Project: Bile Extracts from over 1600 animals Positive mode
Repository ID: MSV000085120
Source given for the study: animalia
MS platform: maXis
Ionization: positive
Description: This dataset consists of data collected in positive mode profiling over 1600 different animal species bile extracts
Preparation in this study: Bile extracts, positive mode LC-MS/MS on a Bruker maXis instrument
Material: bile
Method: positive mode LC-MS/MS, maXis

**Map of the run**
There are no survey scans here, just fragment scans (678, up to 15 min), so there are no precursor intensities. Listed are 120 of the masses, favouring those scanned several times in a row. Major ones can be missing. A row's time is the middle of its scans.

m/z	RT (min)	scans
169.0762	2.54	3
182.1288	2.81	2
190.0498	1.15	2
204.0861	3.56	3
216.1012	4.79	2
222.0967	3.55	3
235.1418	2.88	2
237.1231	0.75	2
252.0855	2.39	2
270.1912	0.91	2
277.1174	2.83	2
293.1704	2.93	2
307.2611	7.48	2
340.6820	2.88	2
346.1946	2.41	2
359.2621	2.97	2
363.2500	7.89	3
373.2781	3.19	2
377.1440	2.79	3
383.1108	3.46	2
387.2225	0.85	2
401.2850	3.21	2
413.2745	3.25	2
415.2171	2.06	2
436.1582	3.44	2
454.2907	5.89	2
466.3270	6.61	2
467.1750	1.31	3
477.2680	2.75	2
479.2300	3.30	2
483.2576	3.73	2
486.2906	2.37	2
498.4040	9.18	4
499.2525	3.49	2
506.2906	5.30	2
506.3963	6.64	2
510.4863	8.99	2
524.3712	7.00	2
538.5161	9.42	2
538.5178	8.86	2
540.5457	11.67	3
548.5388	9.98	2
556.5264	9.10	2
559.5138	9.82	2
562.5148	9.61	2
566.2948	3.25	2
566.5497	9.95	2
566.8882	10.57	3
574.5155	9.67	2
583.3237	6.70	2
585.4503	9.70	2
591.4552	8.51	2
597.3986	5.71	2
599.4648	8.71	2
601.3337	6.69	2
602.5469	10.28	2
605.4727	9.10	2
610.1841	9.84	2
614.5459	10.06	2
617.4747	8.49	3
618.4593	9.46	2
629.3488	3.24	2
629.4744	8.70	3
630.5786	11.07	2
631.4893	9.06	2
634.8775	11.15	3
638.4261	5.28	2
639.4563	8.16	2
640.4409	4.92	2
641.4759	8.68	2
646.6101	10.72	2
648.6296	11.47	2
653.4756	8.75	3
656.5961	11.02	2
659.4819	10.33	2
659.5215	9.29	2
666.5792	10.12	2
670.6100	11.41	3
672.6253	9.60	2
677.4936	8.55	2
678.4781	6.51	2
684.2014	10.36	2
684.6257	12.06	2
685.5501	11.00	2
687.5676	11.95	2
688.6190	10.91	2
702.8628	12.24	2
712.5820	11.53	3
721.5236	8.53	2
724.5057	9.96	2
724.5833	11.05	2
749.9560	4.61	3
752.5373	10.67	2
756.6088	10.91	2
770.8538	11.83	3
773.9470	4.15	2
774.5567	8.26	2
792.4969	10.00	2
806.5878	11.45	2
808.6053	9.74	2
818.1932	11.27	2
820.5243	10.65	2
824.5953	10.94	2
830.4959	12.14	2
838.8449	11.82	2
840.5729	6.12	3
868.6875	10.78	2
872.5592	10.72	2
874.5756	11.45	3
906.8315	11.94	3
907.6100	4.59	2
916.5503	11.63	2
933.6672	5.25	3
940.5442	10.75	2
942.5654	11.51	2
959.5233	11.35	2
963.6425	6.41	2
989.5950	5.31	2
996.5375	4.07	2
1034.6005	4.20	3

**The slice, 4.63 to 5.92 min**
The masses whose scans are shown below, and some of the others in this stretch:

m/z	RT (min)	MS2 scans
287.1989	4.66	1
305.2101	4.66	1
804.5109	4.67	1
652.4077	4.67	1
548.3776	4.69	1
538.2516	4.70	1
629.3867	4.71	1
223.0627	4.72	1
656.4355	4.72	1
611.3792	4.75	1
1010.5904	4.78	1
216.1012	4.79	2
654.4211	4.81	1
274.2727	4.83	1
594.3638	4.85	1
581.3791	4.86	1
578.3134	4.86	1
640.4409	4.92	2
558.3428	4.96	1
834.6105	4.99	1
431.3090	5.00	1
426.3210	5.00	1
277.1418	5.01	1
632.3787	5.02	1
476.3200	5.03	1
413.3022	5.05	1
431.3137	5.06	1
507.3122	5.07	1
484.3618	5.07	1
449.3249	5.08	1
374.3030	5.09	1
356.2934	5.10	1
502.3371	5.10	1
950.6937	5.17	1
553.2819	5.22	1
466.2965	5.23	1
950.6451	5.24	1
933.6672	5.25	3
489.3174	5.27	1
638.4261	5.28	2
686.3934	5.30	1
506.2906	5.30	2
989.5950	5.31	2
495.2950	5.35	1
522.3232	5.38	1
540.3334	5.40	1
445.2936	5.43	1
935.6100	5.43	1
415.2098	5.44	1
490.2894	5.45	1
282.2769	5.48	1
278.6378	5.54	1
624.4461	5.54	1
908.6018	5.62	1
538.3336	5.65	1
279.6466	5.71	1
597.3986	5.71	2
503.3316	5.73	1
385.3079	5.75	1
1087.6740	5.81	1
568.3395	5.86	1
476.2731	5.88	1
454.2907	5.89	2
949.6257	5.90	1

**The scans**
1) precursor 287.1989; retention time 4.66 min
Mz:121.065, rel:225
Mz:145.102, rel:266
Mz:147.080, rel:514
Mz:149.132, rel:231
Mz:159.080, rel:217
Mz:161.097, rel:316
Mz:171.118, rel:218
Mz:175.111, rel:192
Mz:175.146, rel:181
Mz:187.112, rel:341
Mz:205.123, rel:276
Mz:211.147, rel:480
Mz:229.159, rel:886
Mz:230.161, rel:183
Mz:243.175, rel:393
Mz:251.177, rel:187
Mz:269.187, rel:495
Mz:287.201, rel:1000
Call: The ion is C19H27O2+. Confidence 0.99.
Peak formulas, by exact mass: 287.201 C19H27O2+ precursor | 269.187 C19H25O+ (loss of H2O) | 251.177 C19H23+ (loss of 2 H2O) | 243.175 C17H23O+ (loss of C2H4O) | 229.159 C16H21O+ (loss of C3H6O) | 211.147 C16H19+ (loss of C3H8O2) | 205.123 C13H17O2+ (loss of C6H10) | 187.112 C13H15O+ | 175.146 C13H19+ | 175.111 C12H15O+ | 171.118 C13H15+ | 159.080 C11H11O+ | 149.132 C11H17+ | 147.080 C10H11O+ | 145.102 C11H13+ | 121.065 C8H9O+

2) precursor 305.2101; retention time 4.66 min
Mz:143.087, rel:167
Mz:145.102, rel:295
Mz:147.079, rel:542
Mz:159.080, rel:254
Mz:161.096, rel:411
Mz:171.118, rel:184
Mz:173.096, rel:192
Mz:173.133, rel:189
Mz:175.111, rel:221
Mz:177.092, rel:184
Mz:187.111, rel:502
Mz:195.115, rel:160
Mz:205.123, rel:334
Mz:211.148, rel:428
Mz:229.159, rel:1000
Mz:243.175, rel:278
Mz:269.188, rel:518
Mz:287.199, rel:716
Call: The ion is C19H29O3+. Confidence 1.00.
Peak formulas, by exact mass: 287.199 C19H27O2+ (loss of H2O) | 269.188 C19H25O+ (loss of 2 H2O) | 243.175 C17H23O+ (loss of C2H6O2) | 229.159 C16H21O+ (loss of C3H8O2) | 211.148 C16H19+ | 205.123 C13H17O2+ | 187.111 C13H15O+ | 177.092 C11H13O2+ | 175.111 C12H15O+ | 173.133 C13H17+ | 173.096 C12H13O+ | 161.096 C11H13O+ | 159.080 C11H11O+ | 147.079 C10H11O+ | 145.102 C11H13+ | 143.087 C11H11+

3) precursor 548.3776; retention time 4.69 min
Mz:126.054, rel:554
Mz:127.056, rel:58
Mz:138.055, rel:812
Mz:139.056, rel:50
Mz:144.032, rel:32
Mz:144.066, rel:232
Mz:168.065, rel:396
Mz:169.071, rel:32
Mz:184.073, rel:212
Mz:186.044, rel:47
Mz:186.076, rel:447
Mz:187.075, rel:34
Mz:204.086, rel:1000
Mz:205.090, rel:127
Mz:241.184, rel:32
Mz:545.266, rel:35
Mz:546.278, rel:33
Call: Tentative composition C28H54NO9+. Confidence 0.61. Likely class: Organooxygen compounds.
Chance of each structure for C28H53NO9 [M+H]+: CCCCCCCCCCCCCCCC(=O)OCC(C)(O)COC1OC(CO)C(O)C(O)C1NC(C)=O: 0.16 | other: 0.84
Peak formulas, by exact mass: 204.086 C8H14NO5+ | 186.076 C8H12NO4+ | 168.065 C8H10NO3+ | 144.066 C6H10NO3+ | 138.055 C7H8NO2+ | 126.054 C6H8NO2+

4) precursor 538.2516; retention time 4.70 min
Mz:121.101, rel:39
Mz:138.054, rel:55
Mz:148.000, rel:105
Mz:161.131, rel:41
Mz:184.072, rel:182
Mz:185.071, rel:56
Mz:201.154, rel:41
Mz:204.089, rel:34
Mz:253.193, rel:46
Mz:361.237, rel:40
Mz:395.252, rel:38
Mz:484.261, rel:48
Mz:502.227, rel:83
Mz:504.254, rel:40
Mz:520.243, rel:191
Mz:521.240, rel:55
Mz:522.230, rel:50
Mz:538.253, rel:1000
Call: Precursor loses H2O to 520.243.

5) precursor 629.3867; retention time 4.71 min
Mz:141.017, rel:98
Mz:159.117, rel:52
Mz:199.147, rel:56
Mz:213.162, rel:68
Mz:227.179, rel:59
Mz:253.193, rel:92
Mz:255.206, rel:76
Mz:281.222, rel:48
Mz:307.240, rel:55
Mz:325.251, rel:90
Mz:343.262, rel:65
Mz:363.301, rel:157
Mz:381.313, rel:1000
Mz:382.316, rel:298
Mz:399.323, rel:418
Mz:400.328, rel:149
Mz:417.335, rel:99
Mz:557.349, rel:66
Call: Likely formula C33H56O11 ([M+H]+, ion C33H57O11+). Much of the strong signal is not assigned to this ion.

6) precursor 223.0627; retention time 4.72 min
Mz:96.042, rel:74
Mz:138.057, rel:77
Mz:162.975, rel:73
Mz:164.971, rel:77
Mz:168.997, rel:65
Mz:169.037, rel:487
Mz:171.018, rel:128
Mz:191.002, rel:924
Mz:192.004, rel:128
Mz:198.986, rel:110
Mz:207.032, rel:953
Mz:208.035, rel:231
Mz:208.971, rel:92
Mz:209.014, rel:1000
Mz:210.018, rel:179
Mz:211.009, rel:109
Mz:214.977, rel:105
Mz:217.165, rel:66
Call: Likely metal adduct ion. Confidence 0.67.

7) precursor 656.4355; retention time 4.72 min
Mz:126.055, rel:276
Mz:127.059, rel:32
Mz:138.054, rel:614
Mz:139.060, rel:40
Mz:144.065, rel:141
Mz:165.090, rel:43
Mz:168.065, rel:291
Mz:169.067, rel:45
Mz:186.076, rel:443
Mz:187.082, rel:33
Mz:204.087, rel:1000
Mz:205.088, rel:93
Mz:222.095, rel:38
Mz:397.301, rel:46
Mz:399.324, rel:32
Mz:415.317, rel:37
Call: Tentative composition C35H62NO10+. Confidence 0.60.
Peak formulas, by exact mass: 204.087 C8H14NO5+ | 186.076 C8H12NO4+ | 168.065 C8H10NO3+ | 165.090 C10H13O2+ | 144.065 C6H10NO3+ | 138.054 C7H8NO2+ | 126.055 C6H8NO2+

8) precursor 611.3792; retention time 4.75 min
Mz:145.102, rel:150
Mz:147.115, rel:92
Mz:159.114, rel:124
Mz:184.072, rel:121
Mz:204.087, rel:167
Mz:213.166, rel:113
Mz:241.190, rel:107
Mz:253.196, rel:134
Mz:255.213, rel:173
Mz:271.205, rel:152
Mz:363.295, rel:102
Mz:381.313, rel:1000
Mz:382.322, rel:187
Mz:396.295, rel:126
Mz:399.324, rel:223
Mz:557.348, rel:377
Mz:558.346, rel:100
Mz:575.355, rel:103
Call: Elutes with scan 5, and the two masses fit one molecule, C33H56O11, as [M+H]+ there and [M+H-H2O]+ here. That would make the ion C33H55O10+.
Peak formulas, by exact mass: 575.355 C33H51O8+ (loss of 2 H2O) | 557.348 C33H49O7+ (loss of 3 H2O) | 399.324 C27H43O2+ | 381.313 C27H41O+ | 271.205 C19H27O+ | 253.196 C19H25+ | 147.115 C11H15+ | 145.102 C11H13+

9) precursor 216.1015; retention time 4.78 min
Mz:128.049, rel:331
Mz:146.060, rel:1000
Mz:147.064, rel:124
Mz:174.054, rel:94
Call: Ranked ion formulas (unconfirmed): C13H14NO2+, score 0.89. Top candidate: [M+H]+ of C13H13NO2. If C13H14NO2+: peaks explained: 174.054 C10H8NO2+, 146.060 C9H8NO+, 128.049 C9H6N+.

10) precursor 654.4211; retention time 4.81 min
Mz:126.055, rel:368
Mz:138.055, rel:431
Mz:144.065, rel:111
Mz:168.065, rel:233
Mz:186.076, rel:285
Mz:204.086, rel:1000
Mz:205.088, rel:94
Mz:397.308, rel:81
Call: Likely formula C35H59NO10 ([M+H]+, ion C35H60NO10+). Confidence 0.72.
Peak formulas, by exact mass: 397.308 C27H41O2+ | 204.086 C8H14NO5+ | 186.076 C8H12NO4+ | 168.065 C8H10NO3+ | 144.065 C6H10NO3+ | 138.055 C7H8NO2+ | 126.055 C6H8NO2+

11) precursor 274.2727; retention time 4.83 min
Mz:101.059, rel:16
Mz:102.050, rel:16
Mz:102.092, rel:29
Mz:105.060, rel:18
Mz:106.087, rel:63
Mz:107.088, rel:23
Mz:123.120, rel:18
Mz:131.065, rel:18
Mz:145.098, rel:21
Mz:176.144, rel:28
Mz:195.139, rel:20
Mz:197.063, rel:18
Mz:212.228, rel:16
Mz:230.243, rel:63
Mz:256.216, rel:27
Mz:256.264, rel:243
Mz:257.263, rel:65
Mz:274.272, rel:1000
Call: Likely formula C16H35NO2 ([M+H]+, ion C16H36NO2+). Confidence 0.84.
Chance of each structure: Lauryldiethanolamine, CCCCCCCCCCCCN(CCO)CCO as [M+H]+: 0.07 | Palmitic acid, CCCCCCCCCCCCCCCC(=O)O as [M+NH4]+: 0.04 | other: 0.89
Peak formulas, by exact mass: 274.272 C16H36NO2+ precursor | 256.264 C16H34NO+ (loss of H2O) | 106.087 C4H12NO2+ | 102.092 C5H12NO+ | 101.059 C5H9O2+

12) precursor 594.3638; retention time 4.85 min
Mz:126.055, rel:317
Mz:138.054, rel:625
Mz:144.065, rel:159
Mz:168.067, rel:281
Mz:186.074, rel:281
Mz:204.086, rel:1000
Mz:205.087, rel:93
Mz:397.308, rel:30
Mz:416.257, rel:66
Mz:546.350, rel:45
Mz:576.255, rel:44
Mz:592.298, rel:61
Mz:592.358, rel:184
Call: [M+H]+ of C32H51NO9; a weak lead is CC(=O)NC1C(OC2C=C3CC(O)CCC3(C)C3CCC4(C)C(C(C)CCC(=O)O)CCC4C23)OC(CO)C(O)C1O or something close to it. Confidence 0.50. Likely class: Steroids and steroid derivatives.
Chance of each structure: CC(=O)NC1C(OC2C=C3CC(O)CCC3(C)C3CCC4(C)C(C(C)CCC(=O)O)CCC4C23)OC(CO)C(O)C1O as [M+H]+: 0.34 | CC(=O)NC1C(OC2CCC3(C)C(C2)C(O)C(O)C2C4CCC(C(C)CCC(=O)O)C4(C)CCC23)OC(CO)C(O)C1O as [M+H-H2O]+: 0.08 | other: 0.58
Peak formulas, by exact mass: 204.086 C8H14NO5+ | 186.074 C8H12NO4+ | 144.065 C6H10NO3+ | 138.054 C7H8NO2+ | 126.055 C6H8NO2+

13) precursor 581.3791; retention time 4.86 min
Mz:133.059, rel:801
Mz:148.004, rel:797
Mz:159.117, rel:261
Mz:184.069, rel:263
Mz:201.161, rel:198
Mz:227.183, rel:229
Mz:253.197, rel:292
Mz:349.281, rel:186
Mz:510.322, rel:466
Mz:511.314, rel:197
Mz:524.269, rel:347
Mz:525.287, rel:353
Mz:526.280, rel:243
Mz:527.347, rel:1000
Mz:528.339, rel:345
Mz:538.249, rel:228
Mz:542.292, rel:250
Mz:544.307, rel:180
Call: Precursor loses 3 H2O to 527.347.

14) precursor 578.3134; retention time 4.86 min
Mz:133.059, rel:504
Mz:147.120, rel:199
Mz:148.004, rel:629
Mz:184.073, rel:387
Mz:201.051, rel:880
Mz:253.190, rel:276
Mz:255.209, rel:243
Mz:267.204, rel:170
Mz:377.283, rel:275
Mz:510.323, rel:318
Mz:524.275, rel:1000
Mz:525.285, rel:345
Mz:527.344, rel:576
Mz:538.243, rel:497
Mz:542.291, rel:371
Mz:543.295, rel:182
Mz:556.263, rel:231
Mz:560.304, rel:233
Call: Precursor loses H2O to 560.304, 2 H2O to 542.291.

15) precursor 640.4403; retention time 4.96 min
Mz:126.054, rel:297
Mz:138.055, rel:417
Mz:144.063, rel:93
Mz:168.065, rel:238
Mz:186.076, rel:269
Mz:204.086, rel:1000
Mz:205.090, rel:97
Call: The ion is C35H62NO9+. Confidence 0.95. Likely class: Steroids and steroid derivatives.
Peak formulas, by exact mass: 204.086 C8H14NO5+ | 186.076 C8H12NO4+ | 168.065 C8H10NO3+ | 138.055 C7H8NO2+ | 126.054 C6H8NO2+

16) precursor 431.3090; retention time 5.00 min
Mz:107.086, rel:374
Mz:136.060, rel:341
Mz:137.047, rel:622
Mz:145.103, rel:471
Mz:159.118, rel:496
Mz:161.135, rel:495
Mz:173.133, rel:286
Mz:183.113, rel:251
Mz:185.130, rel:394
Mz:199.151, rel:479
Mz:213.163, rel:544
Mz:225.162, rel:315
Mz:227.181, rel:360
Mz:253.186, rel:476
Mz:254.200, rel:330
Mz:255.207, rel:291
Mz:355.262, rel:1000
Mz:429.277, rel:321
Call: Small ions: 107.086 C8H11+.

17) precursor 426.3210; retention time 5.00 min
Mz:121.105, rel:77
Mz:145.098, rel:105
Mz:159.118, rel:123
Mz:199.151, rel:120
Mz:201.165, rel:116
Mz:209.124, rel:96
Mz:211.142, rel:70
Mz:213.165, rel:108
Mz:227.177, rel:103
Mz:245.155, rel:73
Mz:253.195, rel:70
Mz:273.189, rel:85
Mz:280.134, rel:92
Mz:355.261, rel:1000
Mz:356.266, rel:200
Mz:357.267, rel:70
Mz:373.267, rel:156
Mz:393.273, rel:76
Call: [M+NH4]+ of C24H40O5; a weak lead is cholic acid, CC(CCC(=O)O)C1CCC2C3C(O)CC4CC(O)CCC4(C)C3CC(O)C12C or something close to it. Confidence 0.70.
Chance of each structure for C24H40O5 [M+NH4]+: cholic acid, CC(CCC(=O)O)C1CCC2C3C(O)CC4CC(O)CCC4(C)C3CC(O)C12C: 0.11 | 1beta,3alpha,7alpha-Trihydroxy-5beta-cholan-24-oic Acid, CC(CCC(=O)O)C1CCC2C3C(O)CC4CC(O)CC(O)C4(C)C3CCC12C: 0.08 | CC(C(=O)O)C(C)C1CCC2C3C(O)CC4CC(O)CCC4(C)C3CC(O)C12C: 0.06 | avicholic acid, CC(CCC(=O)O)C1C(O)CC2C3C(O)CC4CC(O)CCC4(C)C3CCC21C: 0.04 | other: 0.71
Peak formulas, by exact mass: 355.261 C24H35O2+ | 227.177 C17H23+ | 213.165 C16H21+ | 201.165 C15H21+

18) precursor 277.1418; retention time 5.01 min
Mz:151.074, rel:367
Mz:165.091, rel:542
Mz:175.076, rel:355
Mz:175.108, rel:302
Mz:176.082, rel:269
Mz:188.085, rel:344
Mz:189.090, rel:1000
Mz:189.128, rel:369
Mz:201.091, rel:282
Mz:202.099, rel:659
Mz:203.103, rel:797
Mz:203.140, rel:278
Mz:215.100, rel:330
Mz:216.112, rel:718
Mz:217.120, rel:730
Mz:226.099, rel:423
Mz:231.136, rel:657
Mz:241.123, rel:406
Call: The ion is C16H21O4+. Confidence 1.00.
Chance of each structure for C16H20O4 [M+H]+: CC(=CCC1=C(C)C(=O)C(C)=C(C)C1=O)CCC(=O)O: 0.14 | CC1=C(C)C(=O)C(CCC2(C)CCC(=O)O2)=C(C)C1=O: 0.09 | C=CCC1=C(C)C(=O)C(C(C)(C)CC(=O)O)=C(C)C1=O: 0.04 | other: 0.73
Peak formulas, by exact mass: 241.123 C16H17O2+ (loss of 2 H2O) | 231.136 C15H19O2+ (loss of CH2O2) | 217.120 C14H17O2+ (loss of C2H4O2) | 201.091 C13H13O2+ (loss of C3H8O2) | 189.128 C13H17O+ (loss of C3H4O3) | 189.090 C12H13O2+ (loss of C4H8O2) | 175.076 C11H11O2+ | 165.091 C10H13O2+ | 151.074 C9H11O2+

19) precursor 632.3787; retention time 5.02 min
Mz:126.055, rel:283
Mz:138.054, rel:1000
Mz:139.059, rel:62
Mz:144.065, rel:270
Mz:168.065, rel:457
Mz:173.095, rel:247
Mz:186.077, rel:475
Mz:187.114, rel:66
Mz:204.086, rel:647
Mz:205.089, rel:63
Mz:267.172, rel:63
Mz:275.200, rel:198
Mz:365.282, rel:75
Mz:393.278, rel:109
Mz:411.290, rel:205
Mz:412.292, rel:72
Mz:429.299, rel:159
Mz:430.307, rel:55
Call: Tentative composition C35H54NO9+. Confidence 0.54.
Peak formulas, by exact mass: 429.299 C27H41O4+ | 411.290 C27H39O3+ | 393.278 C27H37O2+ | 365.282 C26H37O+ | 275.200 C18H27O2+ | 267.172 C19H23O+ | 204.086 C8H14NO5+ | 186.077 C8H12NO4+ | 173.095 C12H13O+ | 168.065 C8H10NO3+ | 144.065 C6H10NO3+ | 138.054 C7H8NO2+ | 126.055 C6H8NO2+

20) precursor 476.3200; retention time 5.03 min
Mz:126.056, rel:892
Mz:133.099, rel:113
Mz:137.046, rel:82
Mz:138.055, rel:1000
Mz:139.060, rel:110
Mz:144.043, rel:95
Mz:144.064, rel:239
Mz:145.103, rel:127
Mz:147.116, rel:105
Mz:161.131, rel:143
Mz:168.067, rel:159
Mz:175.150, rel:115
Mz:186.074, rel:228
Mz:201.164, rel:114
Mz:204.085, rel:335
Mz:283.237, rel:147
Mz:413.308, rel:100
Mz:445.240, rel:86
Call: Small ions: 126.056 C6H8NO2+.

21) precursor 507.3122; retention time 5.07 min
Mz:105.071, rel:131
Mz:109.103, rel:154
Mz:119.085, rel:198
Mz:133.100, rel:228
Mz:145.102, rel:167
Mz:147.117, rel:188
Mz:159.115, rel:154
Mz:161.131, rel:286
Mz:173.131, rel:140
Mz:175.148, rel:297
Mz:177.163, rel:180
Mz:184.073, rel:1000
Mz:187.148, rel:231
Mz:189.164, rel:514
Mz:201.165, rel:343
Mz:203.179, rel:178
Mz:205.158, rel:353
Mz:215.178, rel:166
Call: Small ions: 147.117 C11H15+.

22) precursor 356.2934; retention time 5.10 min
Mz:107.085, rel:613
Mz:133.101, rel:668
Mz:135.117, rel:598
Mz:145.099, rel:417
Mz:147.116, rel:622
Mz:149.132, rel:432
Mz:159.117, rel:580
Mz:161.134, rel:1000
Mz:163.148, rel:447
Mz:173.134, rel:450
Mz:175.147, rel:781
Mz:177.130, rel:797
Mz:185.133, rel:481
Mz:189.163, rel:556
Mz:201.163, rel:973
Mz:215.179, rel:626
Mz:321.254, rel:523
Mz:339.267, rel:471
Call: Likely formula C24H41NO3 ([M+H-2H2O]+, ion C24H38NO+). Confidence 0.79. Likely class: Steroids and steroid derivatives.
Chance of each structure: CC(CCC(N)=O)C1CCC2C3C(O)CC4CC(O)CCC4(C)C3CCC12C as [M+H-2H2O]+: 0.16 | CC(CCC(N)=O)C1CCC2C3CC(O)C4CC(O)CCC4(C)C3CCC12C as [M+H-2H2O]+ (in silico): 0.11 | CC(CCC(N)=O)C1CCC2C3=CCC4CC(O)CCC4(C)C3CCC21C as [M+H-H2O]+: 0.10 | other: 0.63
Peak formulas, by exact mass: 339.267 C24H35O+ (loss of NH3) | 321.254 C24H33+ (loss of H2O + NH3) | 215.179 C16H23+ | 201.163 C15H21+ | 189.163 C14H21+ | 185.133 C14H17+ | 175.147 C13H19+ | 163.148 C12H19+ | 159.117 C12H15+ | 149.132 C11H17+ | 147.116 C11H15+ | 135.117 C10H15+ | 133.101 C10H13+ | 107.085 C8H11+

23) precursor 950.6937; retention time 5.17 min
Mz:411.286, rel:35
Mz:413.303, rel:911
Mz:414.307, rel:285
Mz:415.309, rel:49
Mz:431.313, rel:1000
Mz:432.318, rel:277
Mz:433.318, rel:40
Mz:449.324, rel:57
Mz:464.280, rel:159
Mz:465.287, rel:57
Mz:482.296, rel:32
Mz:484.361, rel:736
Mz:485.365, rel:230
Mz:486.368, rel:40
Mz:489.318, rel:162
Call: Likely CC(CCC(O)C(C)C(=O)O)C1CCC2C3C(O)CC4CC(O)CCC4(C)C3CC(O)C12C or a close isomer (C27H46O6, [2M+NH4]+). Confidence 0.73. Likely class: Steroids and steroid derivatives. This ion alone may not settle the call.
Peak formulas, by exact mass: 431.313 C27H43O4+ | 413.303 C27H41O3+

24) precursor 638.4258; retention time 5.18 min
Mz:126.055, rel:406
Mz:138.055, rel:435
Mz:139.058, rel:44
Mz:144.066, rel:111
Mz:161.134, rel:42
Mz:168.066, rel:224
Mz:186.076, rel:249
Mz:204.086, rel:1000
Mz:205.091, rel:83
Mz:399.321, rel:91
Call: Likely formula C35H59NO9 ([M+H]+, ion C35H60NO9+). Confidence 0.84.
Chance of each structure for C35H59NO9 [M+H]+: CC(=O)NC1C(OC2CC3CC(O)CCC3(C)C3CCC4(C)C(C(C)CCCC(C)C(=O)O)CCC4C23)OC(CO)C(O)C1O (in silico): 0.09 | CC(=O)NC1C(OC2CCC3(C)C(C2)CC(O)C2C3CCC3(C)C(C(C)CCCC(C)C(=O)O)CCC23)OC(CO)C(O)C1O (in silico): 0.03 | other: 0.88
Peak formulas, by exact mass: 399.321 C27H43O2+ | 204.086 C8H14NO5+ | 186.076 C8H12NO4+ | 168.066 C8H10NO3+ | 144.066 C6H10NO3+ | 138.055 C7H8NO2+ | 126.055 C6H8NO2+

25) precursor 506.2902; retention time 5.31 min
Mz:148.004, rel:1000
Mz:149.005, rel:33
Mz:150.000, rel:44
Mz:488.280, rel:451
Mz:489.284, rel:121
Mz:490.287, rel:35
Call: The ion is C26H45NNaO5S+. Confidence 1.00. Likely class: Steroids and steroid derivatives.
Peak formulas, by exact mass: 488.280 C26H43NNaO4S+ (loss of H2O) | 150.000 C7H4NOS+

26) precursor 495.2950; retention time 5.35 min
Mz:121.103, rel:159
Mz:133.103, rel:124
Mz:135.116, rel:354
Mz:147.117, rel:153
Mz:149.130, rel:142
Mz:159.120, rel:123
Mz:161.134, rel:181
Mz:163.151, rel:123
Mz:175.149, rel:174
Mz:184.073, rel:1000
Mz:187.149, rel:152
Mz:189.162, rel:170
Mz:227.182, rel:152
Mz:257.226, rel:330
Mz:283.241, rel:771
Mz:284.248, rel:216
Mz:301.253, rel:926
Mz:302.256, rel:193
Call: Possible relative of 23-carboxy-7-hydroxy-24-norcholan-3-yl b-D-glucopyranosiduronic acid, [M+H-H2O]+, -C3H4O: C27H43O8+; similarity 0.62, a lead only.

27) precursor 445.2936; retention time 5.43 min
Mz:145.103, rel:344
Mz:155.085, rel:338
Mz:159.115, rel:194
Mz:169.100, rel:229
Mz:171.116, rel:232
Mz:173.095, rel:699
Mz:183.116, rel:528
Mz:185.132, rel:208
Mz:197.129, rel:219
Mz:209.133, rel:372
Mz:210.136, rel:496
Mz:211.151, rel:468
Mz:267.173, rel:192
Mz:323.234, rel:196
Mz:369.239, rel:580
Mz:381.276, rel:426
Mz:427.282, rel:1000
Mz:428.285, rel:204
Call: The ion is C27H41O5+. Confidence 0.97.
Peak formulas, by exact mass: 427.282 C27H39O4+ (loss of H2O) | 381.276 C26H37O2+ (loss of CH2O2 + H2O) | 369.239 C24H33O3+ (loss of C3H8O2) | 323.234 C23H31O+ | 267.173 C19H23O+ | 209.133 C16H17+ | 185.132 C14H17+ | 183.116 C14H15+ | 173.095 C12H13O+ | 171.116 C13H15+ | 169.100 C13H13+ | 159.115 C12H15+ | 155.085 C12H11+

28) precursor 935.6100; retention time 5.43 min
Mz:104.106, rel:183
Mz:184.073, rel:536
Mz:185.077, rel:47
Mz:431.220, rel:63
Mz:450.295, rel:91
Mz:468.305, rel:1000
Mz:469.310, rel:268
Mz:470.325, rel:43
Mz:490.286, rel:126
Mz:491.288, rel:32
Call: The ion is C44H93N2O14P2+. Confidence 0.98. Likely class: Glycerophospholipids.
Peak formulas, by exact mass: 184.073 C5H15NO4P+ | 104.106 C5H14NO+

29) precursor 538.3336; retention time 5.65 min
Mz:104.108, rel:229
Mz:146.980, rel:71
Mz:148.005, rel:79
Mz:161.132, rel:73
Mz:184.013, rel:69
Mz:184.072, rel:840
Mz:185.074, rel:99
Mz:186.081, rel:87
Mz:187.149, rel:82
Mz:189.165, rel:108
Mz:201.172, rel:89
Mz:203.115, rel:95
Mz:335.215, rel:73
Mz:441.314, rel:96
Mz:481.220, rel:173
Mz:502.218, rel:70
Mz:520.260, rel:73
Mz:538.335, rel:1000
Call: Small ions: 104.108 C5H14NO+.

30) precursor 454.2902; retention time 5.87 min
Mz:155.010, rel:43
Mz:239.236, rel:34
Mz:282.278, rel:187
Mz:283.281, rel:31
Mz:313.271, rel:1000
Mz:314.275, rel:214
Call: [M+H]+ of LPE 16:0, C21H44NO7P (rule-based lipid annotation). Branching and the place of the chain on the backbone are not determined.
Peak formulas, by exact mass: 313.271 C19H37O3+ | 282.278 C18H36NO+ | 155.010 C3H8O5P+

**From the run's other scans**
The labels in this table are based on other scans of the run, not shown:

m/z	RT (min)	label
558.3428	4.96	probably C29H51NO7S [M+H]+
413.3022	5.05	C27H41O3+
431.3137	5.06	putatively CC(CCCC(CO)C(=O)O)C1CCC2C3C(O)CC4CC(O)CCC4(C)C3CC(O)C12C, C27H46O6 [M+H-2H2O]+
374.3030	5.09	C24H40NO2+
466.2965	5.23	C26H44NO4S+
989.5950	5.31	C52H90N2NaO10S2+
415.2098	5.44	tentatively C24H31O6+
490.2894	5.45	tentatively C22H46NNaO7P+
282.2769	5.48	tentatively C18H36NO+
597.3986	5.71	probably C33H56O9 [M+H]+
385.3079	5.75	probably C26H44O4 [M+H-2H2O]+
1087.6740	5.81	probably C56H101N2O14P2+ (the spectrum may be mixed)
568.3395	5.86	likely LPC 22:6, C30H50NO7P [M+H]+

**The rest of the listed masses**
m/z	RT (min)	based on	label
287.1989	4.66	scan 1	C19H27O2+
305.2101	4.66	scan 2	C19H29O3+
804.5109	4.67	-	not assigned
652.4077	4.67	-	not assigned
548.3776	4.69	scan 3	tentatively C28H54NO9+
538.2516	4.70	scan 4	not assigned
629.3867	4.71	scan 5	probably C33H56O11 [M+H]+ (the spectrum may be mixed)
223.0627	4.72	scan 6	probably a metal adduct ion
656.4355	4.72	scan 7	tentatively C35H62NO10+
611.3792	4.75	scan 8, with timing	probably [M+H-H2O]+ of the molecule that gives 629.3867 (C33H56O11)
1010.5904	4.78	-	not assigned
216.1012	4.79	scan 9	not assigned
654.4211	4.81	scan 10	probably C35H59NO10 [M+H]+
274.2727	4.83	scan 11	probably C16H35NO2 [M+H]+
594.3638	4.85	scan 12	tentatively CC(=O)NC1C(OC2C=C3CC(O)CCC3(C)C3CCC4(C)C(C(C)CCC(=O)O)CCC4C23)OC(CO)C(O)C1O or an isomer, C32H51NO9 [M+H]+
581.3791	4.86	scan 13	not assigned
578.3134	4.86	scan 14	not assigned
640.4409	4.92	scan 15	C35H62NO9+
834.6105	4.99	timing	probably [2M+NH4]+ of the molecule that gives 426.3210 (tentatively cholic acid or an isomer)
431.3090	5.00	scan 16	not assigned
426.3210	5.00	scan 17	tentatively cholic acid or an isomer, C24H40O5 [M+NH4]+
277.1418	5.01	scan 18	C16H21O4+
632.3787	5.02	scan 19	tentatively C35H54NO9+
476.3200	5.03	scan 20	not assigned
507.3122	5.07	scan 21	not assigned
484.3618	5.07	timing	probably [M+NH4]+ of the molecule that gives 431.3137 (C27H46O6)
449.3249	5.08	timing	probably [M+H-H2O]+ of the molecule that gives 431.3137 (C27H46O6)
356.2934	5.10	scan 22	probably C24H41NO3 [M+H-2H2O]+
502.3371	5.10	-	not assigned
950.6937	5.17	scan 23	likely CC(CCC(O)C(C)C(=O)O)C1CCC2C3C(O)CC4CC(O)CCC4(C)C3CC(O)C12C or an isomer, C27H46O6 [2M+NH4]+
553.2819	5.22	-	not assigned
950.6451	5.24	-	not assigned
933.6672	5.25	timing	probably [2M+H]+ of the molecule that gives 950.6937 (C27H46O6)
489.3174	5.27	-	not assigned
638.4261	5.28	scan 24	probably C35H59NO9 [M+H]+
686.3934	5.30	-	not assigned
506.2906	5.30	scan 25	C26H45NNaO5S+
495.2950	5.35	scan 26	not assigned
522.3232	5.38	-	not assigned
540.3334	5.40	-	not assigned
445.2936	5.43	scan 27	C27H41O5+
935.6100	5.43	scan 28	C44H93N2O14P2+
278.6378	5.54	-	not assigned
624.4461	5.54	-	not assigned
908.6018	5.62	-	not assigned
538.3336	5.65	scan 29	not assigned
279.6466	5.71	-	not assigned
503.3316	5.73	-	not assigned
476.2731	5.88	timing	probably [M+Na]+ of the molecule that gives 454.2907 (LPE 16:0)
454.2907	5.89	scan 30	LPE 16:0, C21H44NO7P [M+H]+
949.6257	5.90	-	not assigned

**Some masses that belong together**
- At 4.71 min, 2 masses probably come from one molecule, C33H56O11: 629.3867 [M+H]+ and 611.3792 [M+H-H2O]+.
- At 5.00 min, 2 masses probably come from one molecule, tentatively cholic acid or an isomer (C24H40O5): 426.3210 [M+NH4]+ and 834.6105 [2M+NH4]+.
- At 5.06 min, 3 masses probably come from one molecule, putatively CC(CCCC(CO)C(=O)O)C1CCC2C3C(O)CC4CC(O)CCC4(C)C3CC(O)C12C (C27H46O6): 431.3137 [M+H-2H2O]+, 484.3618 [M+NH4]+ and 449.3249 [M+H-H2O]+.
- At 5.17 min, 2 masses probably come from one molecule, likely CC(CCC(O)C(C)C(=O)O)C1CCC2C3C(O)CC4CC(O)CCC4(C)C3CC(O)C12C or an isomer (C27H46O6): 950.6937 [2M+NH4]+ and 933.6672 [2M+H]+.
- At 5.89 min, 2 masses probably come from one molecule, LPE 16:0 (C21H44NO7P): 454.2907 [M+H]+ and 476.2731 [M+Na]+.